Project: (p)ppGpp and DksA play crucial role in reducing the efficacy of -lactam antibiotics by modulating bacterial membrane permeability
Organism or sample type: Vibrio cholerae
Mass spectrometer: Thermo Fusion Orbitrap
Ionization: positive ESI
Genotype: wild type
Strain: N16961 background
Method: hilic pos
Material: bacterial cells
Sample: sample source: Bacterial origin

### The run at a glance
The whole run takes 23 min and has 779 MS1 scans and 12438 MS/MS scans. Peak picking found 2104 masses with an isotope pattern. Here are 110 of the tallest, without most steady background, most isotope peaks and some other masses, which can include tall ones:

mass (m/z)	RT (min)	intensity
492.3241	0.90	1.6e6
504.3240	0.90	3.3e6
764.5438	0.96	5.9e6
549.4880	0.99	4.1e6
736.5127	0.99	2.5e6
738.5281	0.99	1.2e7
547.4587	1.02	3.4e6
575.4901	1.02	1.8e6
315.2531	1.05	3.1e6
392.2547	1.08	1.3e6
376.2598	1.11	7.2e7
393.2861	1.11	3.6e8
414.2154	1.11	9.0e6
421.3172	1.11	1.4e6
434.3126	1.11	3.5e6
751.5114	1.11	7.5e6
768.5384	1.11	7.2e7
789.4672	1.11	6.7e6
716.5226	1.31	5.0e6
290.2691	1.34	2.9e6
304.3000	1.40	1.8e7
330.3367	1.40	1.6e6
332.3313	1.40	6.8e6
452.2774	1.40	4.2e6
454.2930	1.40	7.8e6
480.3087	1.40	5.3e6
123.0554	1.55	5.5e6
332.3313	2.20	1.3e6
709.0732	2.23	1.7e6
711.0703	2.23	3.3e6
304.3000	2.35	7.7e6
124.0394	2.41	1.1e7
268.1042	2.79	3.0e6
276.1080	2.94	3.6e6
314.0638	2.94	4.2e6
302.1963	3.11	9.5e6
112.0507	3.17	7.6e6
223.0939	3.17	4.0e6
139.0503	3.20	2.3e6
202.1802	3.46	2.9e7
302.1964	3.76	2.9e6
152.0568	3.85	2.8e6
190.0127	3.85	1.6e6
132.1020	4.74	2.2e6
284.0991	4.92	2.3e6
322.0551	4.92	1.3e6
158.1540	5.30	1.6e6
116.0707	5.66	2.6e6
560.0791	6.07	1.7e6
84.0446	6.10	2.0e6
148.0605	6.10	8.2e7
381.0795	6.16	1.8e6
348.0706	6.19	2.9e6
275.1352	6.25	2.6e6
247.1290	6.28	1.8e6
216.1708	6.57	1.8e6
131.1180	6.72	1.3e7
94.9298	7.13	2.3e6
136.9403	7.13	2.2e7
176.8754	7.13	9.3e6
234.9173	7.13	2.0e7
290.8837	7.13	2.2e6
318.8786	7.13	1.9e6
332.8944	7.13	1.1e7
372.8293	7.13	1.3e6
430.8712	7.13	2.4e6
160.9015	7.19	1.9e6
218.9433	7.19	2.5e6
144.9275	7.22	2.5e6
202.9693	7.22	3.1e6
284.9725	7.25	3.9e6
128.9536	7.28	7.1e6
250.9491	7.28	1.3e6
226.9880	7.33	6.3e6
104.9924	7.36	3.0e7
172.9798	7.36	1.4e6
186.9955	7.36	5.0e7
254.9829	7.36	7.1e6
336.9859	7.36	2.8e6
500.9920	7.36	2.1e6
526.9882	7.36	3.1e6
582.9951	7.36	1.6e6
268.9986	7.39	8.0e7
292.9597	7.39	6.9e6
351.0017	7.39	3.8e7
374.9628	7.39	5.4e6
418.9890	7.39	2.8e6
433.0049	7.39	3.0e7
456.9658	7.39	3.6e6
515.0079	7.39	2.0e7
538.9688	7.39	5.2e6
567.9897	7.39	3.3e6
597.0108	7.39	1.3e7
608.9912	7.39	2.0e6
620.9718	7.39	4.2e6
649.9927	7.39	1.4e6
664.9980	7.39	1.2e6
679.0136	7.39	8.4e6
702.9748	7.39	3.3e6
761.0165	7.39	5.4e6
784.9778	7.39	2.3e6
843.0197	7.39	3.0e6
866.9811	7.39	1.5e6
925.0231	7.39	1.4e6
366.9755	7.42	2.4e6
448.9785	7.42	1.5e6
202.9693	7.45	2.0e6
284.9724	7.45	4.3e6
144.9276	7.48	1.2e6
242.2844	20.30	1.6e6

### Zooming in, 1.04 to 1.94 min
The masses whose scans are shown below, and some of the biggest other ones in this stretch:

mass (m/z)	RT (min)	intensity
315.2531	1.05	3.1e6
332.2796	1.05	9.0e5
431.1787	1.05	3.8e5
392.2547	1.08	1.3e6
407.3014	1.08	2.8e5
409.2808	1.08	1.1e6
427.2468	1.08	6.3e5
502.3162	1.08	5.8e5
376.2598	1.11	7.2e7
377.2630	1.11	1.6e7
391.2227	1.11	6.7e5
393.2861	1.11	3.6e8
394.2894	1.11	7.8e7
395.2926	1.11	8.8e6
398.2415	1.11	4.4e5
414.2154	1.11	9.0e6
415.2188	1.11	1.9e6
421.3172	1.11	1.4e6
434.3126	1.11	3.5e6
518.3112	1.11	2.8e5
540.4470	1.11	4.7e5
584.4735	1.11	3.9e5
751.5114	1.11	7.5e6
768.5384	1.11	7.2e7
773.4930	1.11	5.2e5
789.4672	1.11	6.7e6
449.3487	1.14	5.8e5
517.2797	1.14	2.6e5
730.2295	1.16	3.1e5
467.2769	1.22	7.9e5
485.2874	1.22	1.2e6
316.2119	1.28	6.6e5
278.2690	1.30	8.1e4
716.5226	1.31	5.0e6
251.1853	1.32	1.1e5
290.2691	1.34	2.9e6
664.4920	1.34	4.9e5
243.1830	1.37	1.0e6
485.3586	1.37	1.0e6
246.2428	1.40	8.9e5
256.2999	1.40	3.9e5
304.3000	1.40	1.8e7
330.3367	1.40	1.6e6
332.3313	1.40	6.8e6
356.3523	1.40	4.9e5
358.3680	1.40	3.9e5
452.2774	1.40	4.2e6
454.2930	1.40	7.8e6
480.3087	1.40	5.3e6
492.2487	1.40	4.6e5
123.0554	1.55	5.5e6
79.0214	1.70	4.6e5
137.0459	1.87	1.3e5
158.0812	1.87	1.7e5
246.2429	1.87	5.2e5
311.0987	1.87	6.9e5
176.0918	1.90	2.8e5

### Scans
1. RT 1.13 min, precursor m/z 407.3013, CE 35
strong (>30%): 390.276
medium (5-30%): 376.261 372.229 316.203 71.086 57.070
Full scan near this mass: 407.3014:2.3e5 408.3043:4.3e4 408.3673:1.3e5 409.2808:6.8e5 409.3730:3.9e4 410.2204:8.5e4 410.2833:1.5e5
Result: Likely formula C22H35N3O3 ([M+NH4]+, ion C22H39N4O3+). Estimated probability 0.76.
Peaks:
57.070 C4H9+
71.086 C5H11+
376.261 C21H34N3O3+
390.276 C22H36N3O3+

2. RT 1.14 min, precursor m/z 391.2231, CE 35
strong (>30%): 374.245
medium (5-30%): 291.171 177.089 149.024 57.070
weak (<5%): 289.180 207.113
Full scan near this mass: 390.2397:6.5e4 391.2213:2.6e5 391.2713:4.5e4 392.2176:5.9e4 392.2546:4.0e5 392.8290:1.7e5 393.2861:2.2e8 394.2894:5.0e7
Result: By mass alone: 149.024 C8H5O3+, 57.070 C4H9+. No confident formula. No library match.

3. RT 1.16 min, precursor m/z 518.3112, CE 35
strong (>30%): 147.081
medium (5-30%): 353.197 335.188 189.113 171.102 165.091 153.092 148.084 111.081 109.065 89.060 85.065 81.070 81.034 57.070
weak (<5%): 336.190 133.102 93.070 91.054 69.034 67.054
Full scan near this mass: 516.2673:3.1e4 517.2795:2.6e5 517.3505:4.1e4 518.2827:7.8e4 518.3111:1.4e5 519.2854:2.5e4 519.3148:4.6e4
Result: Likely formula C29H40O7 ([M+NH4]+, ion C29H44NO7+). Estimated probability 0.92.
Peaks:
57.070 C4H9+
67.054 C5H7+
69.034 C4H5O+
81.034 C5H5O+
81.070 C6H9+
85.065 C5H9O+
91.054 C7H7+
93.070 C7H9+
109.065 C7H9O+
111.081 C7H11O+
133.102 C10H13+
147.081 C10H11O+
153.092 C9H13O2+
165.091 C10H13O2+
171.102 C9H15O3+
189.113 C9H17O4+
335.188 C19H27O5+
353.197 C19H29O6+

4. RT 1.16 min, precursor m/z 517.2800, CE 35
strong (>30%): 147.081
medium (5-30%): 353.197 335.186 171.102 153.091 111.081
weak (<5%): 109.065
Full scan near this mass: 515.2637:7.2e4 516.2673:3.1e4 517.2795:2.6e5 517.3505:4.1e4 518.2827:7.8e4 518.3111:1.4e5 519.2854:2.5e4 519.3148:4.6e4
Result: Composition C29H41O8+; not identified further. Estimated probability 0.97.
Peaks:
109.065 C7H9O+
111.081 C7H11O+
147.081 C10H11O+
153.091 C9H13O2+
171.102 C9H15O3+
335.186 C19H27O5+
353.197 C19H29O6+

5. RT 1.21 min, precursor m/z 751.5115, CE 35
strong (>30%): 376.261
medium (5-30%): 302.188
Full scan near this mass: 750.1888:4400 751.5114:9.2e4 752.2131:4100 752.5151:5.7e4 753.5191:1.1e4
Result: Tentative composition C42H67N6O6+. Estimated probability 0.81. Likely class: Benzene and substituted derivatives.
Peaks:
302.188 C17H24N3O2+
376.261 C21H34N3O3+

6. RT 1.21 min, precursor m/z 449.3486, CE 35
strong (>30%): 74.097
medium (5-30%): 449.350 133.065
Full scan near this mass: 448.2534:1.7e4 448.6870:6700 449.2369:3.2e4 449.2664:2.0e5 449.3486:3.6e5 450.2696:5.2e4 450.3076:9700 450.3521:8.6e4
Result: Tentative formulas, best first: C25H45N4O3+ 0.85. The first would be C25H44N4O3 as [M+H]+. Assuming C25H45N4O3+: fragments: 133.065 C9H9O+, 74.097 C4H12N+. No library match.

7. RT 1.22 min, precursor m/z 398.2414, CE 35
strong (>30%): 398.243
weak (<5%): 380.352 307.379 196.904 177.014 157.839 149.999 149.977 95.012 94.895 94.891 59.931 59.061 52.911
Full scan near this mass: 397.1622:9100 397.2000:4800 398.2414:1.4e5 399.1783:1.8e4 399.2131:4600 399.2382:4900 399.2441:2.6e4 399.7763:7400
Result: Composition C21H33N3NaO3+; not identified further. Another ion of the same compound would help confirm this.

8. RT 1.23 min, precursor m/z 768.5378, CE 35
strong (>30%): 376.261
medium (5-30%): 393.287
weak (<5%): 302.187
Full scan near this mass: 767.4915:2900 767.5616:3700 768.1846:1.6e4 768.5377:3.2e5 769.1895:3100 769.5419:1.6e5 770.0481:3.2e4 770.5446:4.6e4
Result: Elutes with scan 5, and the two masses fit one molecule, C42H66N6O6, as [M+H]+ there and [M+NH4]+ here. That would make the ion C42H70N7O6+.
Peaks:
302.187 C17H24N3O2+
376.261 C21H34N3O3+
393.287 C21H37N4O3+

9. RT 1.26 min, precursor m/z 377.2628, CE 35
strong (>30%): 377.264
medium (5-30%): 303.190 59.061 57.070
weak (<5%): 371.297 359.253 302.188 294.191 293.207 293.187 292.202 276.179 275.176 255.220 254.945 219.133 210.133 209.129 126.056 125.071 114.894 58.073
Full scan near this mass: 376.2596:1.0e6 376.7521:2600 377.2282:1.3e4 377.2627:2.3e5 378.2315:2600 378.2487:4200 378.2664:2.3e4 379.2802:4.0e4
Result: Composition C21H34N3O3+; not identified further. What was isolated is the M+1 isotope of that ion.

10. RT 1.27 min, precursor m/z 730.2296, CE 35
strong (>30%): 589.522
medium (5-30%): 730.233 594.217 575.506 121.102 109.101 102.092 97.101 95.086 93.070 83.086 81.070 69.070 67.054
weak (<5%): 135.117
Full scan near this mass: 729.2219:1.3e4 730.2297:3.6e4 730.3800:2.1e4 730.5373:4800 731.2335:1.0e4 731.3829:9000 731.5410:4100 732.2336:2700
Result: By mass alone: 121.102 C9H13+, 109.101 C8H13+, 102.092 C5H12NO+, 97.101 C7H13+, 95.086 C7H11+, 93.070 C7H9+, 83.086 C6H11+, 81.070 C6H9+, 69.070 C5H9+, 67.054 C5H7+. No confident formula. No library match.

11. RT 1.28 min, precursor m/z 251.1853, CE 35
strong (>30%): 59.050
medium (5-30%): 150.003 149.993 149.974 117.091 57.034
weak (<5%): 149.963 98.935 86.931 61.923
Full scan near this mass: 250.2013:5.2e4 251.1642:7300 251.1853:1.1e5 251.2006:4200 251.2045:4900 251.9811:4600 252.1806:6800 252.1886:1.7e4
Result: [M+H]+ of C12H26O5; best candidate, uncertain: Tetrapropylene glycol, CC(O)COC(C)COC(C)COC(C)CO. Estimated probability 0.51. Likely class: Organooxygen compounds.
Structure candidates for C12H26O5 [M+H]+, most likely first:
Tetrapropylene glycol, CC(O)COC(C)COC(C)COC(C)CO (0.51)
CC(O)COC(C)COCC(C)OCC(C)O (0.06)
1-[2-[2-(2-hydroxypropoxy)propoxy]propoxy]propan-2-ol, CC(O)COCC(C)OCC(C)OCC(C)O (0.05)
CC(O)COCC(C)OC(C)COCC(C)O (0.05)
3-[3-[3-(3-hydroxypropoxy)propoxy]propoxy]propan-1-ol, OCCCOCCCOCCCOCCCO (0.05)
none of these (0.28)
Peaks:
57.034 C3H5O+
59.050 C3H7O+
117.091 C6H13O2+

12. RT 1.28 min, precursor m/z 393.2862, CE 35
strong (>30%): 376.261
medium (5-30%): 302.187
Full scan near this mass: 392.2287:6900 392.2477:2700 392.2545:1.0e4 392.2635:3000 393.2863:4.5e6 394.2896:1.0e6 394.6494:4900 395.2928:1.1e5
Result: Elutes with scan 7, and the two masses fit one molecule, C21H33N3O3, as [M+Na]+ there and [M+NH4]+ here. [M+NH4]+ of C21H33N3O3; best candidate, uncertain: CC(C)(C)C(=O)Nc1cc(NC(=O)C(C)(C)C)cc(NC(=O)C(C)(C)C)c1. Estimated probability 0.66.
Structure candidates for C21H33N3O3 [M+NH4]+, most likely first:
CC(C)(C)C(=O)Nc1cc(NC(=O)C(C)(C)C)cc(NC(=O)C(C)(C)C)c1 (0.66)
N-[3,5-bis(2-methylbutanoylamino)phenyl]-2-methylbutanamide, CCC(C)C(=O)Nc1cc(NC(=O)C(C)CC)cc(NC(=O)C(C)CC)c1 (0.05)
none of these (0.29)
Peaks:
376.261 C21H34N3O3+

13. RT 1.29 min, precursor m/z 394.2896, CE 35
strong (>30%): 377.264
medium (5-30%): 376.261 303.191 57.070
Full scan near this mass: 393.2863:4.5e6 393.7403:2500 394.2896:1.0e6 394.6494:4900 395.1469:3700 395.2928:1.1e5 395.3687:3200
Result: Tentative composition C21H37N4O3+. What was isolated is the M+1 isotope of that ion.

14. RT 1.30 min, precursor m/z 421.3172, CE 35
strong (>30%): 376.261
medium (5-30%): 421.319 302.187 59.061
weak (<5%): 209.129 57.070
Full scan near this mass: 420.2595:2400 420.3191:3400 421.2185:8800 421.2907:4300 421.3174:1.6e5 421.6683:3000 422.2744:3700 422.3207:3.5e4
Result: Precursor loses C2H7N to 376.261. Tentative formulas, best first: C23H41N4O3+ 0.85. The first would be C23H40N4O3 as [M+H]+. Assuming C23H41N4O3+: fragment formulas: 376.261 C21H34N3O3+, 209.129 C11H17N2O2+, 59.061 C2H7N2+, 57.070 C4H9+. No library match.

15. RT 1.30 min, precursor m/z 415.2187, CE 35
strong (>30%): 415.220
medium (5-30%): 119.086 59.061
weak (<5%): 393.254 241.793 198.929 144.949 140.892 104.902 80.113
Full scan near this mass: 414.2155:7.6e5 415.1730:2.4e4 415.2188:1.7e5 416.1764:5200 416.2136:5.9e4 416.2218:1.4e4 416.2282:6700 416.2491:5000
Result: By mass alone: 119.086 C9H11+, 59.061 C2H7N2+. No confident formula. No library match.

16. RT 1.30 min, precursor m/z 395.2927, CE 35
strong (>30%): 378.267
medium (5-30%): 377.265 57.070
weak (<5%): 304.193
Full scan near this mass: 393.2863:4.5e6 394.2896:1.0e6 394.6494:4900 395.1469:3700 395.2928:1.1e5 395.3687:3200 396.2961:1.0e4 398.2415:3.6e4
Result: Precursor loses NH3 to 378.267. By mass alone: 57.070 C4H9+. No confident formula. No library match.

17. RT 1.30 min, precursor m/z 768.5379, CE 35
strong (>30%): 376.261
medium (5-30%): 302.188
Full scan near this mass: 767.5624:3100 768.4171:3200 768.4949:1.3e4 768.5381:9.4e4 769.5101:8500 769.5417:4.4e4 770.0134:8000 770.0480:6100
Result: Elutes with scan 12, and together they fit one molecule, C21H33N3O3, as [M+NH4]+ there and [2M+NH4]+ here. That would make the ion C42H70N7O6+.
Peaks:
302.188 C17H24N3O2+
376.261 C21H34N3O3+

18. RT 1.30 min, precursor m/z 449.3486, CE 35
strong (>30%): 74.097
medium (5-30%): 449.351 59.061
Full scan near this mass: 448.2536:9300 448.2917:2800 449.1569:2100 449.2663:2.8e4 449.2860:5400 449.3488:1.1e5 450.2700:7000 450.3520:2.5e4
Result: Tentative formulas, best first: C25H45N4O3+ 0.66. The first would be C25H44N4O3 as [M+H]+. Assuming C25H45N4O3+: assigned ions: 74.097 C4H12N+, 59.061 C2H7N2+. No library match.

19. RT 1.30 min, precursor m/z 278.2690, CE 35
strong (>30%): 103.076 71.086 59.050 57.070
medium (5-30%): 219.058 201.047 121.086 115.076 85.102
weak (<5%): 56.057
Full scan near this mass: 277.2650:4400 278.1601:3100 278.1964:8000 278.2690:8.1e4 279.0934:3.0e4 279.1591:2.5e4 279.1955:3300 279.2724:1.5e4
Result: Tentatively 1-[2-(2-methoxyethoxy)ethoxy]decane, CCCCCCCCCCOCCOCCOC or a related isomer (C15H32O3, [M+NH4]+). Estimated probability 0.52.
Peaks:
57.070 C4H9+
59.050 C3H7O+
71.086 C5H11+
85.102 C6H13+
103.076 C5H11O2+
115.076 C6H11O2+
121.086 C5H13O3+

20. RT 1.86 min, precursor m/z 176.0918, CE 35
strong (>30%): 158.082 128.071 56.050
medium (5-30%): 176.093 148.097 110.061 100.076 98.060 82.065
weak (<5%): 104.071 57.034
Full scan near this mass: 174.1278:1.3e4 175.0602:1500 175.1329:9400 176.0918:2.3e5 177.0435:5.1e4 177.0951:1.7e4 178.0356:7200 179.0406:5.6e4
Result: Likely formula C7H13NO4 ([M+H]+, ion C7H14NO4+). Estimated probability 0.93.
Peaks:
56.050 C3H6N+
57.034 C3H5O+
82.065 C5H8N+
98.060 C5H8NO+
100.076 C5H10NO+
104.071 C4H10NO2+
110.061 C6H8NO+
128.071 C6H10NO2+
148.097 C6H14NO3+
158.082 C7H12NO3+
176.093 C7H14NO4+ precursor

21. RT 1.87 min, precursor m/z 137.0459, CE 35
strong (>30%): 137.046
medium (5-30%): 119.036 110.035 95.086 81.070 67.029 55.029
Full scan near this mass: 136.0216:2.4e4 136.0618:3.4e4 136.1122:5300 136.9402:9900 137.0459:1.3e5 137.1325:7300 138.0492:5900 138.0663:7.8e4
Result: Likely formula C5H4N4O ([M+H]+, ion C5H5N4O+). Estimated probability 0.95. Likely class: Imidazopyrimidines.
Structure candidates for C5H4N4O [M+H]+, most likely first:
Hypoxanthine, Oc1ncnc2nc[nH]c12 (0.32)
Allopurinol, Oc1ncnc2n[nH]cc12 (0.07)
none of these (0.61)
Peaks:
55.029 C2H3N2+
67.029 C3H3N2+
110.035 C4H4N3O+
119.036 C5H3N4+
137.046 C5H5N4O+ precursor

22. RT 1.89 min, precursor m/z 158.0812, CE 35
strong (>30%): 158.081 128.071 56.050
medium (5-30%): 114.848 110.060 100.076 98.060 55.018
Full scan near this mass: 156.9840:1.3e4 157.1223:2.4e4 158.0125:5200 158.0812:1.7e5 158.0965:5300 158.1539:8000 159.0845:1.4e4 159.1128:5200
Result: Elutes with scan 20, and the two masses fit one molecule, C7H13NO4, as [M+H]+ there and [M+H-H2O]+ here. So this ion is probably C7H12NO3+.
Peaks:
55.018 C3H3O+
56.050 C3H6N+
98.060 C5H8NO+
100.076 C5H10NO+
110.060 C6H8NO+
128.071 C6H10NO2+
158.081 C7H12NO3+ precursor

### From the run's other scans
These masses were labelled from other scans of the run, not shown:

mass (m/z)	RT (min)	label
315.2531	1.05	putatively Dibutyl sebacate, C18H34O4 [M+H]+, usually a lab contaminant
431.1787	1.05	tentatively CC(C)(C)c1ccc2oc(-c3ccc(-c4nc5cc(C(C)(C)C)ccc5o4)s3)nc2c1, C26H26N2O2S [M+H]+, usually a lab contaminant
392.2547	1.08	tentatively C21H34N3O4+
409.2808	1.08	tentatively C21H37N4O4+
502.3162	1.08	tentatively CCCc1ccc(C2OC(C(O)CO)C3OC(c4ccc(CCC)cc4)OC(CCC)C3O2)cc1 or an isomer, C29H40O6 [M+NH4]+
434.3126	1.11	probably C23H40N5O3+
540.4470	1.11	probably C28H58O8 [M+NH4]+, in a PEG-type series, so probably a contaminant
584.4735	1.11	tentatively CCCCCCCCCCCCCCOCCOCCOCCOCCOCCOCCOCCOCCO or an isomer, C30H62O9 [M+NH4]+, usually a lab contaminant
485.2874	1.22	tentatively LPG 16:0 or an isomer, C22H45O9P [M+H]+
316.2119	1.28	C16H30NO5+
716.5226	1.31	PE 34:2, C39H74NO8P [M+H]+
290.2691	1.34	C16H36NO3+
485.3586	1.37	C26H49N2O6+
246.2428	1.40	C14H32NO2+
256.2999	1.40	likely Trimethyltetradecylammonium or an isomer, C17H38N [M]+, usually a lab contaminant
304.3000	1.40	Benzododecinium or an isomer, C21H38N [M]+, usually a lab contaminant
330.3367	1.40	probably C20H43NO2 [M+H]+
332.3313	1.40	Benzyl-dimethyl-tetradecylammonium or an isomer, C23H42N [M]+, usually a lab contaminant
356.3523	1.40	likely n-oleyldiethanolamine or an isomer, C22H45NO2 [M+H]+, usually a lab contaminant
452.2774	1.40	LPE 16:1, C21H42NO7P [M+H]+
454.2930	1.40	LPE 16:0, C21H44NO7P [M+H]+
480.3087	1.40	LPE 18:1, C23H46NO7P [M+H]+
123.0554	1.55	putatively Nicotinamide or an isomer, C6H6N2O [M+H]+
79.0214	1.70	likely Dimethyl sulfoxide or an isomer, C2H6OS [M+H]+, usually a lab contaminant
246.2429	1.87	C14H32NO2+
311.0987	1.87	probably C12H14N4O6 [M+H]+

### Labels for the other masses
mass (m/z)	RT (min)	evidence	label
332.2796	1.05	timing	probably [M+NH4]+ of the molecule that gives 315.2531 (putatively Dibutyl sebacate), usually a lab contaminant
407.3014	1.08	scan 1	probably C22H35N3O3 [M+NH4]+
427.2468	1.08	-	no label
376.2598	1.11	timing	probably [M+H]+ of the molecule that gives 393.2861 (C21H33N3O3), usually a lab contaminant
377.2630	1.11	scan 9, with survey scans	probably an isotope peak of 376.2598
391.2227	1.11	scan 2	no label
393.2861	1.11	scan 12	tentatively CC(C)(C)C(=O)Nc1cc(NC(=O)C(C)(C)C)cc(NC(=O)C(C)(C)C)c1, C21H33N3O3 [M+NH4]+, usually a lab contaminant
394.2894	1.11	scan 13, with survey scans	probably an isotope peak of 393.2861
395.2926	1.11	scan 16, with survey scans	probably an isotope peak of 393.2861
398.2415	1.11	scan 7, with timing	probably [M+Na]+ of the molecule that gives 393.2861 (C21H33N3O3), usually a lab contaminant
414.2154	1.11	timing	probably [M+K]+ of the molecule that gives 393.2861 (C21H33N3O3), usually a lab contaminant
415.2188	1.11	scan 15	no label
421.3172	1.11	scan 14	no label
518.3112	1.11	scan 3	probably C29H40O7 [M+NH4]+
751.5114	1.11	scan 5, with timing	probably [2M+H]+ of the molecule that gives 393.2861 (C21H33N3O3), usually a lab contaminant
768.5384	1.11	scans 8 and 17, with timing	probably [2M+NH4]+ of the molecule that gives 393.2861 (C21H33N3O3), usually a lab contaminant
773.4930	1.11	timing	probably [2M+Na]+ of the molecule that gives 393.2861 (C21H33N3O3), usually a lab contaminant
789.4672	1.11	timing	probably [2M+K]+ of the molecule that gives 393.2861 (C21H33N3O3), usually a lab contaminant
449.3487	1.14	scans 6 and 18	no label
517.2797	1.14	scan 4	C29H41O8+
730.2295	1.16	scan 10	no label
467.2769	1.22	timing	probably [M+H-H2O]+ of the molecule that gives 485.2874 (tentatively LPG 16:0 or an isomer)
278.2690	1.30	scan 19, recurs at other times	tentatively 1-[2-(2-methoxyethoxy)ethoxy]decane or an isomer, C15H32O3 [M+NH4]+, usually a lab contaminant (perhaps background, or a peak's tail)
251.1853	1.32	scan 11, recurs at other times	tentatively Tetrapropylene glycol, C12H26O5 [M+H]+, usually a lab contaminant (perhaps background, or a peak's tail)
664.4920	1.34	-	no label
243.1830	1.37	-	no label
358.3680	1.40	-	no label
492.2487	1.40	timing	probably [M+K]+ of the molecule that gives 454.2930 (LPE 16:0)
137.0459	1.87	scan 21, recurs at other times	probably C5H4N4O [M+H]+ (perhaps background, or a peak's tail)
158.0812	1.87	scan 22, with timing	probably [M+H-H2O]+ of the molecule that gives 176.0918 (C7H13NO4)
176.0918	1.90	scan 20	probably C7H13NO4 [M+H]+

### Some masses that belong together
- At 1.05 min, 2 masses probably come from one molecule, putatively Dibutyl sebacate (C18H34O4), usually a lab contaminant: 315.2531 [M+H]+ and 332.2796 [M+NH4]+.
- At 1.11 min, 8 masses probably come from one molecule, tentatively CC(C)(C)C(=O)Nc1cc(NC(=O)C(C)(C)C)cc(NC(=O)C(C)(C)C)c1 (C21H33N3O3), usually a lab contaminant: 393.2861 [M+NH4]+, 376.2598 [M+H]+, 398.2415 [M+Na]+, 414.2154 [M+K]+, 751.5114 [2M+H]+, 773.4930 [2M+Na]+, 768.5384 [2M+NH4]+ and 789.4672 [2M+K]+.
- At 1.22 min, 2 masses probably come from one molecule, tentatively LPG 16:0 or an isomer (C22H45O9P): 485.2874 [M+H]+ and 467.2769 [M+H-H2O]+.
- At 1.40 min, 2 masses probably come from one molecule, LPE 16:0 (C21H44NO7P): 454.2930 [M+H]+ and 492.2487 [M+K]+.
- At 1.90 min, 2 masses probably come from one molecule, C7H13NO4: 176.0918 [M+H]+ and 158.0812 [M+H-H2O]+.